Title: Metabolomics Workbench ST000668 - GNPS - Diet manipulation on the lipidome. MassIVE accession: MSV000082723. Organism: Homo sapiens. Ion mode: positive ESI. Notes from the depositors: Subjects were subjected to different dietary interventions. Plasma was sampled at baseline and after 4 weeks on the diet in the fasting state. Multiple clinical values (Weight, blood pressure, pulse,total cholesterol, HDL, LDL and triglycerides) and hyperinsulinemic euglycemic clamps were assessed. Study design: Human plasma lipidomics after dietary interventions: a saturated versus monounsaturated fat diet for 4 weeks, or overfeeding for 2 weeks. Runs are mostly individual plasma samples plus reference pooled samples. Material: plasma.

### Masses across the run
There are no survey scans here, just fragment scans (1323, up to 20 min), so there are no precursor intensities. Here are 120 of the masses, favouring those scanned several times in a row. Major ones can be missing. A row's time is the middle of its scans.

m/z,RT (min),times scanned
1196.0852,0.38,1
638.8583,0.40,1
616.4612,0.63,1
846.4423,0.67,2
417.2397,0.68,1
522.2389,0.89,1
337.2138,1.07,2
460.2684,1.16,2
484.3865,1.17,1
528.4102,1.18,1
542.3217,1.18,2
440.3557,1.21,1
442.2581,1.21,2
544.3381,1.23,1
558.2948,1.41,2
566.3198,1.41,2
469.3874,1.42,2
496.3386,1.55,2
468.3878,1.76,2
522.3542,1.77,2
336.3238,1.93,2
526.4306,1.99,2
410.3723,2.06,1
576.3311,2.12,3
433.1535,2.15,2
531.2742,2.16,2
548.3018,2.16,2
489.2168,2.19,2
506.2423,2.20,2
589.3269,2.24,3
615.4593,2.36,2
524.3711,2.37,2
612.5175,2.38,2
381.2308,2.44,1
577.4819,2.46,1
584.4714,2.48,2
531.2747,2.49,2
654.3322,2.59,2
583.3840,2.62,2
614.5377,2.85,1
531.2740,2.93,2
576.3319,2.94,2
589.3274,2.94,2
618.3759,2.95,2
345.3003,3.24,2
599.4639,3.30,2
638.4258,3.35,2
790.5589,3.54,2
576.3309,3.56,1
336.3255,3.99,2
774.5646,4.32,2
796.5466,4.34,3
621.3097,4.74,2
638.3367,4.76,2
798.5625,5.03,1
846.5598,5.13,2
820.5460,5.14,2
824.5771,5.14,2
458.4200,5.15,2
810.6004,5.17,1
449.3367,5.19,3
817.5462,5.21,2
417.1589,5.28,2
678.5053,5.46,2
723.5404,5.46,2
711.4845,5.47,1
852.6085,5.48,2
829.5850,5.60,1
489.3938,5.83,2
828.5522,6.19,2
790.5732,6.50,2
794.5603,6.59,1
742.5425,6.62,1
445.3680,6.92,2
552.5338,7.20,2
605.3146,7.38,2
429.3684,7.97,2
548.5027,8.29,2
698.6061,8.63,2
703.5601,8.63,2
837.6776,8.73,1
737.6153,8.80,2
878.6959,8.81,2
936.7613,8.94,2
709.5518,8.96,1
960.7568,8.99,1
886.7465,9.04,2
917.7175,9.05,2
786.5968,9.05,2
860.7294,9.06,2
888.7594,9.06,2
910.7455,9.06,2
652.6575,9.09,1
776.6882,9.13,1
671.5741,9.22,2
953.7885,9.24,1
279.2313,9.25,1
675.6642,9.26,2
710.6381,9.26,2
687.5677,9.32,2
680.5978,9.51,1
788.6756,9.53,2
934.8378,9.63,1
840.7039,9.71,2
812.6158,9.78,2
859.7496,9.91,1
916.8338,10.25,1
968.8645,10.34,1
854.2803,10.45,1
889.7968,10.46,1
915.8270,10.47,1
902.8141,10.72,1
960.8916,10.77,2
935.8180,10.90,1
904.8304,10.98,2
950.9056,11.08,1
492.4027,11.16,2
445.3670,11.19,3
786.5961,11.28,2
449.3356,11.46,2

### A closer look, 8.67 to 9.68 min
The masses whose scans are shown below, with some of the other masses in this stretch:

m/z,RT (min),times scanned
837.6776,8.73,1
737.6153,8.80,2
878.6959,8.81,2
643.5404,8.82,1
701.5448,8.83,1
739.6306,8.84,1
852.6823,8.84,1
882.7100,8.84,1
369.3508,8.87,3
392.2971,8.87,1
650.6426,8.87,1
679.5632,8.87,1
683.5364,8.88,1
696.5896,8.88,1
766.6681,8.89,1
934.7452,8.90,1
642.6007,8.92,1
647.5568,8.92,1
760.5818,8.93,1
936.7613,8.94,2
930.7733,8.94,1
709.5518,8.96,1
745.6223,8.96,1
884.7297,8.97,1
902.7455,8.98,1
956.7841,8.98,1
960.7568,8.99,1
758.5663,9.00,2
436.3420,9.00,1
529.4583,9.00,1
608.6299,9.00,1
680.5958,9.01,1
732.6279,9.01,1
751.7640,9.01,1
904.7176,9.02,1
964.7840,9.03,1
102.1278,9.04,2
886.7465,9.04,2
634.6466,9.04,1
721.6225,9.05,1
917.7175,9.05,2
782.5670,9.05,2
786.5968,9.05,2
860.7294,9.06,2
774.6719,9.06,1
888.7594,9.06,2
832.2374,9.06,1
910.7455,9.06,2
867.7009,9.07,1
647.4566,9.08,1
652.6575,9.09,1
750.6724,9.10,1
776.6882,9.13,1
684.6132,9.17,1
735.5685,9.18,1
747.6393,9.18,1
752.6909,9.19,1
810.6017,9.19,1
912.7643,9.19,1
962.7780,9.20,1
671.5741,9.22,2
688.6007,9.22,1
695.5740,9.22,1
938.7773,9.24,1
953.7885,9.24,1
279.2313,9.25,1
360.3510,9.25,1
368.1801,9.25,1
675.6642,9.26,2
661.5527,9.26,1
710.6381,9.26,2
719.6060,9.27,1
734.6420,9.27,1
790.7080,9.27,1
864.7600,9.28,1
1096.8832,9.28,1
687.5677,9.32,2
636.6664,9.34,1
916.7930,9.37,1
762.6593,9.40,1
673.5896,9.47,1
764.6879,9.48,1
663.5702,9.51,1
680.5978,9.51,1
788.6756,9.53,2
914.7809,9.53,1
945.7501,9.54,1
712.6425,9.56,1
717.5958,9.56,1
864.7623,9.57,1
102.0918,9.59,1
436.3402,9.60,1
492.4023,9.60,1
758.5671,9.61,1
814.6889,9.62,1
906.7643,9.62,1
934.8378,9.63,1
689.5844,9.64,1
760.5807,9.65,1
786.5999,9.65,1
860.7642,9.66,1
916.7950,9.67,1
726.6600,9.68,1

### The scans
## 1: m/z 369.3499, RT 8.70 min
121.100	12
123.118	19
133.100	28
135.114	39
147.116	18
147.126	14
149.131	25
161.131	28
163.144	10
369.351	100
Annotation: Tentative composition C27H45+. Possibly formed in the source.

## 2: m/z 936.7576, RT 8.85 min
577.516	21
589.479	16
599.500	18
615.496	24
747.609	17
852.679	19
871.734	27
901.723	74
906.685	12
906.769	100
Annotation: Tentative composition C59H102NO7+. A better scan would help confirm this. Confidence 0.69.
Fragment ions:
- 901.723 = C59H97O6+ loss of H2O + NH3
- 871.734 = C55H99O7+ loss of C4H3N
- 852.679 = C54H92O7+•
- 747.609 = C46H83O7+
- 615.496 = C39H67O5+
- 599.500 = C39H67O4+
- 589.479 = C37H65O5+
- 577.516 = C37H69O4+

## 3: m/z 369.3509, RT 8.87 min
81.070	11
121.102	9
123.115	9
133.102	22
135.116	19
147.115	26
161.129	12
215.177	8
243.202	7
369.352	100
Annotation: The ion is C27H45+. Possibly formed in the source.

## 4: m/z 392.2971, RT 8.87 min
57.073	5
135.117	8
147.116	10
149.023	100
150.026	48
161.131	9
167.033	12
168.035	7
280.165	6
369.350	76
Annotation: By mass alone: 161.131 C12H17+, 147.116 C11H15+, 135.117 C10H15+. No formula scored well. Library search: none.

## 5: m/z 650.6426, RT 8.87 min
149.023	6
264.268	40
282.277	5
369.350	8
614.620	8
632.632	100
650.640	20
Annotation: [M+H]+ of Cer 18:1;O2/24:0, C42H83NO3 (rule-based lipid annotation).
Fragment ions:
- 650.640 = precursor
- 632.632 = C42H82NO2+ loss of H2O
- 614.620 = C42H80NO+ loss of 2 H2O
- 264.268 = C18H34N+

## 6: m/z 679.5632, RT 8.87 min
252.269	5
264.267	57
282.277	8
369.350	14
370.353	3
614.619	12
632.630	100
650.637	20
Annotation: Tentative composition C45H75O4+. A better scan would help confirm this. Much of the strong signal is not assigned to this ion.

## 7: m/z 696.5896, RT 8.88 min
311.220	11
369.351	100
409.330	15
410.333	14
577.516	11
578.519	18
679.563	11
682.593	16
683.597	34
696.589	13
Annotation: Ion C45H78NO4+, likely [M+NH4]+ of C45H74O4; structure open. Confidence 0.72. Class: Steroids and steroid derivatives.
Fragment ions:
- 696.589 = precursor
- 679.563 = C45H75O4+ loss of NH3
- 577.516 = C37H69O4+
- 409.330 = C25H45O4+
- 369.351 = C27H45+
- 311.220 = C18H31O4+

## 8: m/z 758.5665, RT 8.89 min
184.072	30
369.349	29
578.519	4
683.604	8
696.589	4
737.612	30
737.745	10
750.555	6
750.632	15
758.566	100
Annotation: Lipid: PC 34:2 (C42H80NO8P, [M+H]+).
Fragment ions:
- 758.566 = precursor
- 369.349 = C27H45+

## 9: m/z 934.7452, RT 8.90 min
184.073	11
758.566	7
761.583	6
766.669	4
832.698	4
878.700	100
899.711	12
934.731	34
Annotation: Tentative composition C57H101NNaO7+. Another ion of the same compound would help confirm this.

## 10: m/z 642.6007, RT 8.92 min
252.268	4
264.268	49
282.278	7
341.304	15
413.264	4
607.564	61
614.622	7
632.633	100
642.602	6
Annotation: The ion is C39H80NO5+. Confidence 1.00. Class: Glycerolipids.
Fragment ions:
- 642.602 = precursor
- 607.564 = C39H75O4+ loss of H2O + NH3
- 341.304 = C21H41O3+
- 282.278 = C18H36NO+
- 264.268 = C18H34N+
- 252.268 = C17H34N+

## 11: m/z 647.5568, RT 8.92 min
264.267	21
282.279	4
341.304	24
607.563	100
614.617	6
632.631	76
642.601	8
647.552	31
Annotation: Tentative composition C39H76NaO5+.
Fragment ions:
- 647.552 = precursor
- 341.304 = C21H41O3+

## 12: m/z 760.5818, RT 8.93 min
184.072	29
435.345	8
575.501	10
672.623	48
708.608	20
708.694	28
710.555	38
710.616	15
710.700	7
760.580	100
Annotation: phosphatidylcholine; PC 34:1; C42H82NO8P; [M+H]+.
Fragment ions:
- 760.580 = precursor
- 575.501 = C37H67O4+
- 435.345 = C27H47O4+
- 184.072 = C5H15NO4P+

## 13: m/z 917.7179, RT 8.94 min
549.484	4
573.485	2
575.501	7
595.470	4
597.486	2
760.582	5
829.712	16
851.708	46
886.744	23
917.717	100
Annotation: Tentative composition C57H98NaO7+.
Fragment ions:
- 917.717 = precursor
- 549.484 = C33H66NaO4+

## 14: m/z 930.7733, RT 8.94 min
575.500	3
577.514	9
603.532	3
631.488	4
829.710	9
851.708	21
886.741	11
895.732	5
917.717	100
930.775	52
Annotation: Tentative composition C57H104NO8+. A better scan would help confirm this. Much of the strong signal is not assigned to this ion.

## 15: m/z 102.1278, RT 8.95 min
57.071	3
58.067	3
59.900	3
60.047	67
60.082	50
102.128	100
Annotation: Tentative composition C6H16N+.

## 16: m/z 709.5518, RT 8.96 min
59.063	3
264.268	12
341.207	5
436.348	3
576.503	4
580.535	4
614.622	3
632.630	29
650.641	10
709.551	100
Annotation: Tentative composition C47H74NaO3+. Another ion of the same compound would help confirm this.

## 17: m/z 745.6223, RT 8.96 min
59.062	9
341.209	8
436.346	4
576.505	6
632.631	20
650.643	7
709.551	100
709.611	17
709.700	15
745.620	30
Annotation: Tentative composition C42H86N2O6P+. A better scan would help confirm this. Much of the strong signal is not assigned to this ion.

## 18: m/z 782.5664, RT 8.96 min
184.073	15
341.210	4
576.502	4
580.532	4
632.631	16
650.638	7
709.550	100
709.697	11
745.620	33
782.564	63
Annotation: A weak lead: PC 34:1, C42H82NO8P, [M+Na]+. Another ion of the same compound would help confirm this. Confidence 0.68.

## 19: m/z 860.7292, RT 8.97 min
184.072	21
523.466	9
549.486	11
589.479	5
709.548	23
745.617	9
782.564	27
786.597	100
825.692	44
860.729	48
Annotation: Tentative composition C53H98NO7+. A better scan would help confirm this. Much of the strong signal is not assigned to this ion.

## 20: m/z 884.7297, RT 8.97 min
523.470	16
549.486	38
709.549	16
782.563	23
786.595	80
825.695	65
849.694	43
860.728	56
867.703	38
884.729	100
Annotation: The ion is C55H98NO7+. Confidence 0.95. Class: Glycerolipids. A better scan would help confirm this.
Fragment ions:
- 884.729 = precursor
- 867.703 = C55H95O7+ loss of NH3
- 849.694 = C55H93O6+ loss of H2O + NH3
- 825.695 = C53H93O6+ loss of C2H5NO
- 549.486 = C35H65O4+
- 523.470 = C33H63O4+

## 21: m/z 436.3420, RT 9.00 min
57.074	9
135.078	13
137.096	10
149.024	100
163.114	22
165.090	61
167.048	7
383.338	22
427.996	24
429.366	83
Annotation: The ion is C26H46NO4+. A better scan would help confirm this.

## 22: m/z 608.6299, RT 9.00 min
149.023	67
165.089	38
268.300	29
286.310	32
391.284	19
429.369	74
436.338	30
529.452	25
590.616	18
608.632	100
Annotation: Tentative composition C40H82NO2+. A better scan would help confirm this.

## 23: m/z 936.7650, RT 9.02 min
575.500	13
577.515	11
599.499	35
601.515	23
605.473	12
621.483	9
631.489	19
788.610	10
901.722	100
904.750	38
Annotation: Tentative composition C59H102NO7+.
Fragment ions:
- 901.722 = C59H97O6+ loss of H2O + NH3
- 631.489 = C39H67O6+
- 621.483 = C41H65O4+
- 605.473 = C37H65O6+
- 601.515 = C39H69O4+
- 599.499 = C39H67O4+
- 577.515 = C37H69O4+
- 575.500 = C37H67O4+

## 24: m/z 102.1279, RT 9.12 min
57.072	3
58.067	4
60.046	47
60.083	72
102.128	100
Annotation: Tentative composition C6H16N+. Much of the strong signal is not assigned to this ion.

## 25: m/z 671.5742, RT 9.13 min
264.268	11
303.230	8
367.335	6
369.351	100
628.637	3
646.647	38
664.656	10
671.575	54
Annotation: Probably CE 20:5, C47H74O2, as [M+H]+. Confidence 0.71.
Fragment ions:
- 671.575 = precursor
- 369.351 = C27H45+
- 367.335 = C27H43+
- 303.230 = C20H31O2+

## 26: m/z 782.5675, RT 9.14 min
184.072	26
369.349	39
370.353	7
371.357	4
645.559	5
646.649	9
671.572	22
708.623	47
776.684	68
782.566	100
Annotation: Tentative composition C44H81NO8P+.

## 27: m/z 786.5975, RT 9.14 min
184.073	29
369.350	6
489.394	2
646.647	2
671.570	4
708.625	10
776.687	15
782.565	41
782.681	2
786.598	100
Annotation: Lipid: PC 36:2 (C44H84NO8P, [M+H]+). Sum composition; the individual chains are not resolved.
Fragment ions:
- 786.598 = precursor
- 671.570 = C40H80O5P+
- 646.647 = C43H84NO2+
- 489.394 = C31H53O4+
- 369.350 = C27H45+
- 184.073 = C5H15NO4P+

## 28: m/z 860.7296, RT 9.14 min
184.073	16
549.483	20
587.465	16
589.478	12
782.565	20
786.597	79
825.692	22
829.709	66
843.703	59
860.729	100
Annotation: The ion is C53H98NO7+. Confidence 0.94. Class: Glycerolipids. A better scan would help confirm this.
Fragment ions:
- 860.729 = precursor
- 843.703 = C53H95O7+ loss of NH3
- 829.709 = C52H95NO6+•
- 825.692 = C53H93O6+ loss of H2O + NH3
- 589.478 = C37H65O5+
- 587.465 = C37H63O5+

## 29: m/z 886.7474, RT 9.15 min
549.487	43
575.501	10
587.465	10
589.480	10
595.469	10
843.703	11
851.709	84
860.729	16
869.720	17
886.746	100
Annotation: Tentative composition C55H100NO7+.
Fragment ions:
- 886.746 = precursor
- 869.720 = C55H97O7+ loss of NH3
- 860.729 = C53H98NO7+ loss of C2H2
- 851.709 = C55H95O6+ loss of H2O + NH3
- 843.703 = C53H95O7+ loss of C2H5N
- 589.480 = C37H65O5+
- 587.465 = C37H63O5+
- 575.501 = C37H67O4+
- 549.487 = C35H65O4+

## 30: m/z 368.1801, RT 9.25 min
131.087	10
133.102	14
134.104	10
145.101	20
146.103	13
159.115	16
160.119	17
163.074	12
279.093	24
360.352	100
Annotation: By mass alone: 145.101 C11H13+, 133.102 C10H13+. No formula scored well. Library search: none.

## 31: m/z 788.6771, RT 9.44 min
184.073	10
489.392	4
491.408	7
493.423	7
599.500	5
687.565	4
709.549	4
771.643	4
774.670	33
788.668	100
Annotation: Lipid: TG 46:4 (C49H86O6, [M+NH4]+).
Fragment ions:
- 788.668 = precursor
- 599.500 = C39H67O4+
- 493.423 = C31H57O4+
- 491.408 = C31H55O4+
- 489.392 = C31H53O4+

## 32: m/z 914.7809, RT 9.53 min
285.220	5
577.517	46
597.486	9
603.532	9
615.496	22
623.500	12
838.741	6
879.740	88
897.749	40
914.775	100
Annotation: Tentative composition C57H104NO7+.
Fragment ions:
- 914.775 = precursor
- 897.749 = C57H101O7+ loss of NH3
- 879.740 = C57H99O6+ loss of H2O + NH3
- 615.496 = C39H67O5+
- 603.532 = C39H71O4+
- 597.486 = C39H65O4+
- 577.517 = C37H69O4+
- 285.220 = C20H29O+

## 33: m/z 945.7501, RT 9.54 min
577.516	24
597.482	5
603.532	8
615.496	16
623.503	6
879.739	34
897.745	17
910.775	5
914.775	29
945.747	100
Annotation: Tentative composition C59H102NaO7+.
Fragment ions:
- 945.747 = precursor
- 597.482 = C37H66NaO4+

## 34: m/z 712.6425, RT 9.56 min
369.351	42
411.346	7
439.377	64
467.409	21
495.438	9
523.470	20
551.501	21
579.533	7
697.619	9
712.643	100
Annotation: Level 3: TG 40:0 | C43H82O6 | [M+NH4]+. Only the total of carbons and double bonds is known.
Fragment ions:
- 712.643 = precursor
- 579.533 = C37H71O4+
- 551.501 = C35H67O4+
- 523.470 = C33H63O4+
- 495.438 = C31H59O4+
- 467.409 = C29H55O4+
- 439.377 = C27H51O4+
- 411.346 = C25H47O4+
- 369.351 = C27H45+

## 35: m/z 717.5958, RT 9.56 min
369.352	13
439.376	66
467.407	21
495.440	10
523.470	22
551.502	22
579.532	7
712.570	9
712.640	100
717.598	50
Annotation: Elutes with scan 34, and the two masses fit one molecule, C43H82O6, as [M+NH4]+ there and [M+Na]+ here. That would make the ion C43H82NaO6+.
Fragment ions:
- 717.598 = precursor
- 495.440 = C31H59O4+
- 369.352 = C27H45+

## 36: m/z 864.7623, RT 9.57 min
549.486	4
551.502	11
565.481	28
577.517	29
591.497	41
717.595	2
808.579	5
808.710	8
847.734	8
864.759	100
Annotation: The ion is C53H102NO7+. Confidence 0.99. Class: Glycerolipids.
Fragment ions:
- 864.759 = precursor
- 847.734 = C53H99O7+ loss of NH3
- 591.497 = C37H67O5+
- 577.517 = C37H69O4+
- 565.481 = C35H65O5+
- 551.502 = C35H67O4+
- 549.486 = C35H65O4+

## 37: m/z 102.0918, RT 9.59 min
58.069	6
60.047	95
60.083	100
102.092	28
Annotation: Tentative composition C5H12NO+.

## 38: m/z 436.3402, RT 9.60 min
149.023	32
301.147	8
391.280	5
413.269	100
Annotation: Tentative composition C26H46NO4+. Possibly formed in the source. Much of the strong signal is not assigned to this ion.

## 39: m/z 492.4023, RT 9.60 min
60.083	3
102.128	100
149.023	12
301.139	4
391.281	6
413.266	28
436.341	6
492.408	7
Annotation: Tentative composition C30H54NO4+. A better scan would help confirm this. Confidence 0.89.
Fragment ions:
- 492.408 = precursor
- 436.341 = C26H46NO4+ loss of C4H8
- 149.023 = C8H5O3+

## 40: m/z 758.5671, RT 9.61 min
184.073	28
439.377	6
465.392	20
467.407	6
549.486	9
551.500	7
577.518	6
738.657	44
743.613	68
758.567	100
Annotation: Ion C42H81NO8P+, likely [M+H]+ of C42H80NO8P; structure open.

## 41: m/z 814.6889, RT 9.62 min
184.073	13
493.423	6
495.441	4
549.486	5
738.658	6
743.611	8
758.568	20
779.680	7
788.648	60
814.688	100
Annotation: Tentative composition C51H92NO6+.

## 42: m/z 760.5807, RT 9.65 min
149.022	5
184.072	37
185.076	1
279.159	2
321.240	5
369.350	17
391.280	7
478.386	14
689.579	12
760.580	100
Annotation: PC 34:1, C42H82NO8P, [M+H]+; phosphatidylcholine by its class-specific fragments. Sum composition; the individual chains are not resolved.
Fragment ions:
- 760.580 = precursor
- 369.350 = C27H45+
- 321.240 = C20H33O3+
- 279.159 = C16H23O4+
- 184.072 = C5H15NO4P+
- 149.022 = C8H5O3+

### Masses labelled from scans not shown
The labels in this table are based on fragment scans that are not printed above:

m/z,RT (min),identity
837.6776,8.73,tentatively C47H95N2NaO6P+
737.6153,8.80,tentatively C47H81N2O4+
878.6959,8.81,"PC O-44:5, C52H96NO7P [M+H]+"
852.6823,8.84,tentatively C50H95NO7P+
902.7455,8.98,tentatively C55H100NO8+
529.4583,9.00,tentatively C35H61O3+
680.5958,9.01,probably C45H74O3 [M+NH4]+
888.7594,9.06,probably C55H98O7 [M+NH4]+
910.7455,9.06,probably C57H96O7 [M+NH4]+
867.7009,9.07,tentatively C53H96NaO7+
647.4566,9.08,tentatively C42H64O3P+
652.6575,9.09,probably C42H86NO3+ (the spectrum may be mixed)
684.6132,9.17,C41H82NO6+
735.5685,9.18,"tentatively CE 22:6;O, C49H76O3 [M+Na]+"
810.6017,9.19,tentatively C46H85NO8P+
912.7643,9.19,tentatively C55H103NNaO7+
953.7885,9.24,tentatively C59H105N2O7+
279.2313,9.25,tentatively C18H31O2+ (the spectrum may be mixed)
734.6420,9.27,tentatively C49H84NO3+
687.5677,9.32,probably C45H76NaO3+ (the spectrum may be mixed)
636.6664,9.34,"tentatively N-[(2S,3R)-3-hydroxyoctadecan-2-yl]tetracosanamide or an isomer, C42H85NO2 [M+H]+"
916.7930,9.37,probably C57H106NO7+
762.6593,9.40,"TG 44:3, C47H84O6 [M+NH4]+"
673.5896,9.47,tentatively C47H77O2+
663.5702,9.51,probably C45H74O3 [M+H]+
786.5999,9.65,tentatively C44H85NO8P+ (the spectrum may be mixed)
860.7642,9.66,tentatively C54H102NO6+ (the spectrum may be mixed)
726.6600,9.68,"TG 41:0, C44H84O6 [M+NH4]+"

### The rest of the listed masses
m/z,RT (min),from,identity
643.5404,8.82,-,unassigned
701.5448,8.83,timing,probably [M+Na]+ of the molecule that gives 696.5896 (C45H74O4)
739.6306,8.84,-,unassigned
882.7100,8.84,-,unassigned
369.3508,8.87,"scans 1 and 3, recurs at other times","tentatively C27H45+ (perhaps background, or a peak's tail)"
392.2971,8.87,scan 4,unassigned
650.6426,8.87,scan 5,"Cer 18:1;O2/24:0, C42H83NO3 [M+H]+"
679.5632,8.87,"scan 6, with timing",probably [M+H]+ of the molecule that gives 696.5896 (C45H74O4)
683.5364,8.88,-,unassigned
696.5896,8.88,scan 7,probably C45H74O4 [M+NH4]+
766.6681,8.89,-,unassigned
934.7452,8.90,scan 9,tentatively C57H101NNaO7+
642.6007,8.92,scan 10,C39H80NO5+
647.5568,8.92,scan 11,tentatively C39H76NaO5+
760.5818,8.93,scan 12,"PC 34:1, C42H82NO8P [M+H]+"
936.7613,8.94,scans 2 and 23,tentatively C59H102NO7+
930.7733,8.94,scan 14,tentatively C57H104NO8+ (the spectrum may be mixed)
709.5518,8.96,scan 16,tentatively C47H74NaO3+
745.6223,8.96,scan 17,tentatively C42H86N2O6P+ (the spectrum may be mixed)
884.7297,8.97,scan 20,probably C55H98NO7+
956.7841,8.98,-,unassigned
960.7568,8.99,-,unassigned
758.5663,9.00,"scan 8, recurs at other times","PC 34:2, C42H80NO8P [M+H]+ (perhaps background, or a peak's tail)"
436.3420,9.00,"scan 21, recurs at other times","probably C26H46NO4+ (perhaps background, or a peak's tail)"
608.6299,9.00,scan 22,tentatively C40H82NO2+
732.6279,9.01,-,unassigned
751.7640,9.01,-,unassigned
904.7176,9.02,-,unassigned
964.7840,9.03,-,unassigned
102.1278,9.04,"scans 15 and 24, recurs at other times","tentatively C6H16N+ (perhaps background, or a peak's tail)"
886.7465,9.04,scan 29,tentatively C55H100NO7+
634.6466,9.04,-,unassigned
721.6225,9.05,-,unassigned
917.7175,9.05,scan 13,tentatively C57H98NaO7+
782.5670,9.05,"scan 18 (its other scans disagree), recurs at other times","tentatively PC 34:1, C42H82NO8P [M+Na]+ (perhaps background, or a peak's tail)"
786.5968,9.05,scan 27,"PC 36:2, C44H84NO8P [M+H]+"
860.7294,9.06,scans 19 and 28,tentatively C53H98NO7+ (the spectrum may be mixed)
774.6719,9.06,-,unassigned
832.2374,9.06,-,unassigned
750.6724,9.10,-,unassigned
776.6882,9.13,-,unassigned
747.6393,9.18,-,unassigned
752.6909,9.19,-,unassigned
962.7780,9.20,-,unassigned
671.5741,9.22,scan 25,"likely CE 20:5, C47H74O2 [M+H]+"
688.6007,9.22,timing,probably [M+NH4]+ of the molecule that gives 671.5741 (likely CE 20:5)
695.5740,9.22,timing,probably [M+H-H2O]+ of the molecule that gives 735.5685 (tentatively CE 22:6;O)
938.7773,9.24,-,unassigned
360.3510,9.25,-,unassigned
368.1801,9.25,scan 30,unassigned
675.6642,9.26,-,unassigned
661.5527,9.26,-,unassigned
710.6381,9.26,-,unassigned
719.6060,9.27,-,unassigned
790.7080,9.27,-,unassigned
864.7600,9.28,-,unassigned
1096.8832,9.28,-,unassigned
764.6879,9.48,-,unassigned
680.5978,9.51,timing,probably [M+NH4]+ of the molecule that gives 663.5702 (C45H74O3)
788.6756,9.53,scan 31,"TG 46:4, C49H86O6 [M+NH4]+"
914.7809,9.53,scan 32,tentatively C57H104NO7+
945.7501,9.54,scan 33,tentatively C59H102NaO7+
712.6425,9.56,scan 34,"TG 40:0, C43H82O6 [M+NH4]+"
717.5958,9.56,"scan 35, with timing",probably [M+Na]+ of the molecule that gives 712.6425 (TG 40:0)
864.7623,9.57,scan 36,C53H102NO7+
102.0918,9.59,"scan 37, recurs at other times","tentatively C5H12NO+ (perhaps background, or a peak's tail)"
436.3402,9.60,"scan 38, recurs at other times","tentatively C26H46NO4+ (the spectrum may be mixed) (perhaps background, or a peak's tail)"
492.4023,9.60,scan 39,tentatively C30H54NO4+
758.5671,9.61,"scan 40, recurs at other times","probably C42H80NO8P [M+H]+ (perhaps background, or a peak's tail)"
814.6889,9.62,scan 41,tentatively C51H92NO6+
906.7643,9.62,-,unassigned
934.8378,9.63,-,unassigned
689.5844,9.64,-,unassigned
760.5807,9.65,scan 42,"PC 34:1, C42H82NO8P [M+H]+"
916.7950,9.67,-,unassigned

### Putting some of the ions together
- At 8.88 min, 3 masses probably come from one molecule, C45H74O4: 696.5896 [M+NH4]+, 679.5632 [M+H]+ and 701.5448 [M+Na]+.
- At 9.18 min, 2 masses probably come from one molecule, tentatively CE 22:6;O (C49H76O3): 735.5685 [M+Na]+ and 695.5740 [M+H-H2O]+.
- At 9.22 min, 2 masses probably come from one molecule, likely CE 20:5 (C47H74O2): 671.5741 [M+H]+ and 688.6007 [M+NH4]+.
- At 9.51 min, 2 masses probably come from one molecule, C45H74O3: 663.5702 [M+H]+ and 680.5978 [M+NH4]+.
- At 9.56 min, 2 masses probably come from one molecule, TG 40:0 (C43H82O6): 712.6425 [M+NH4]+ and 717.5958 [M+Na]+.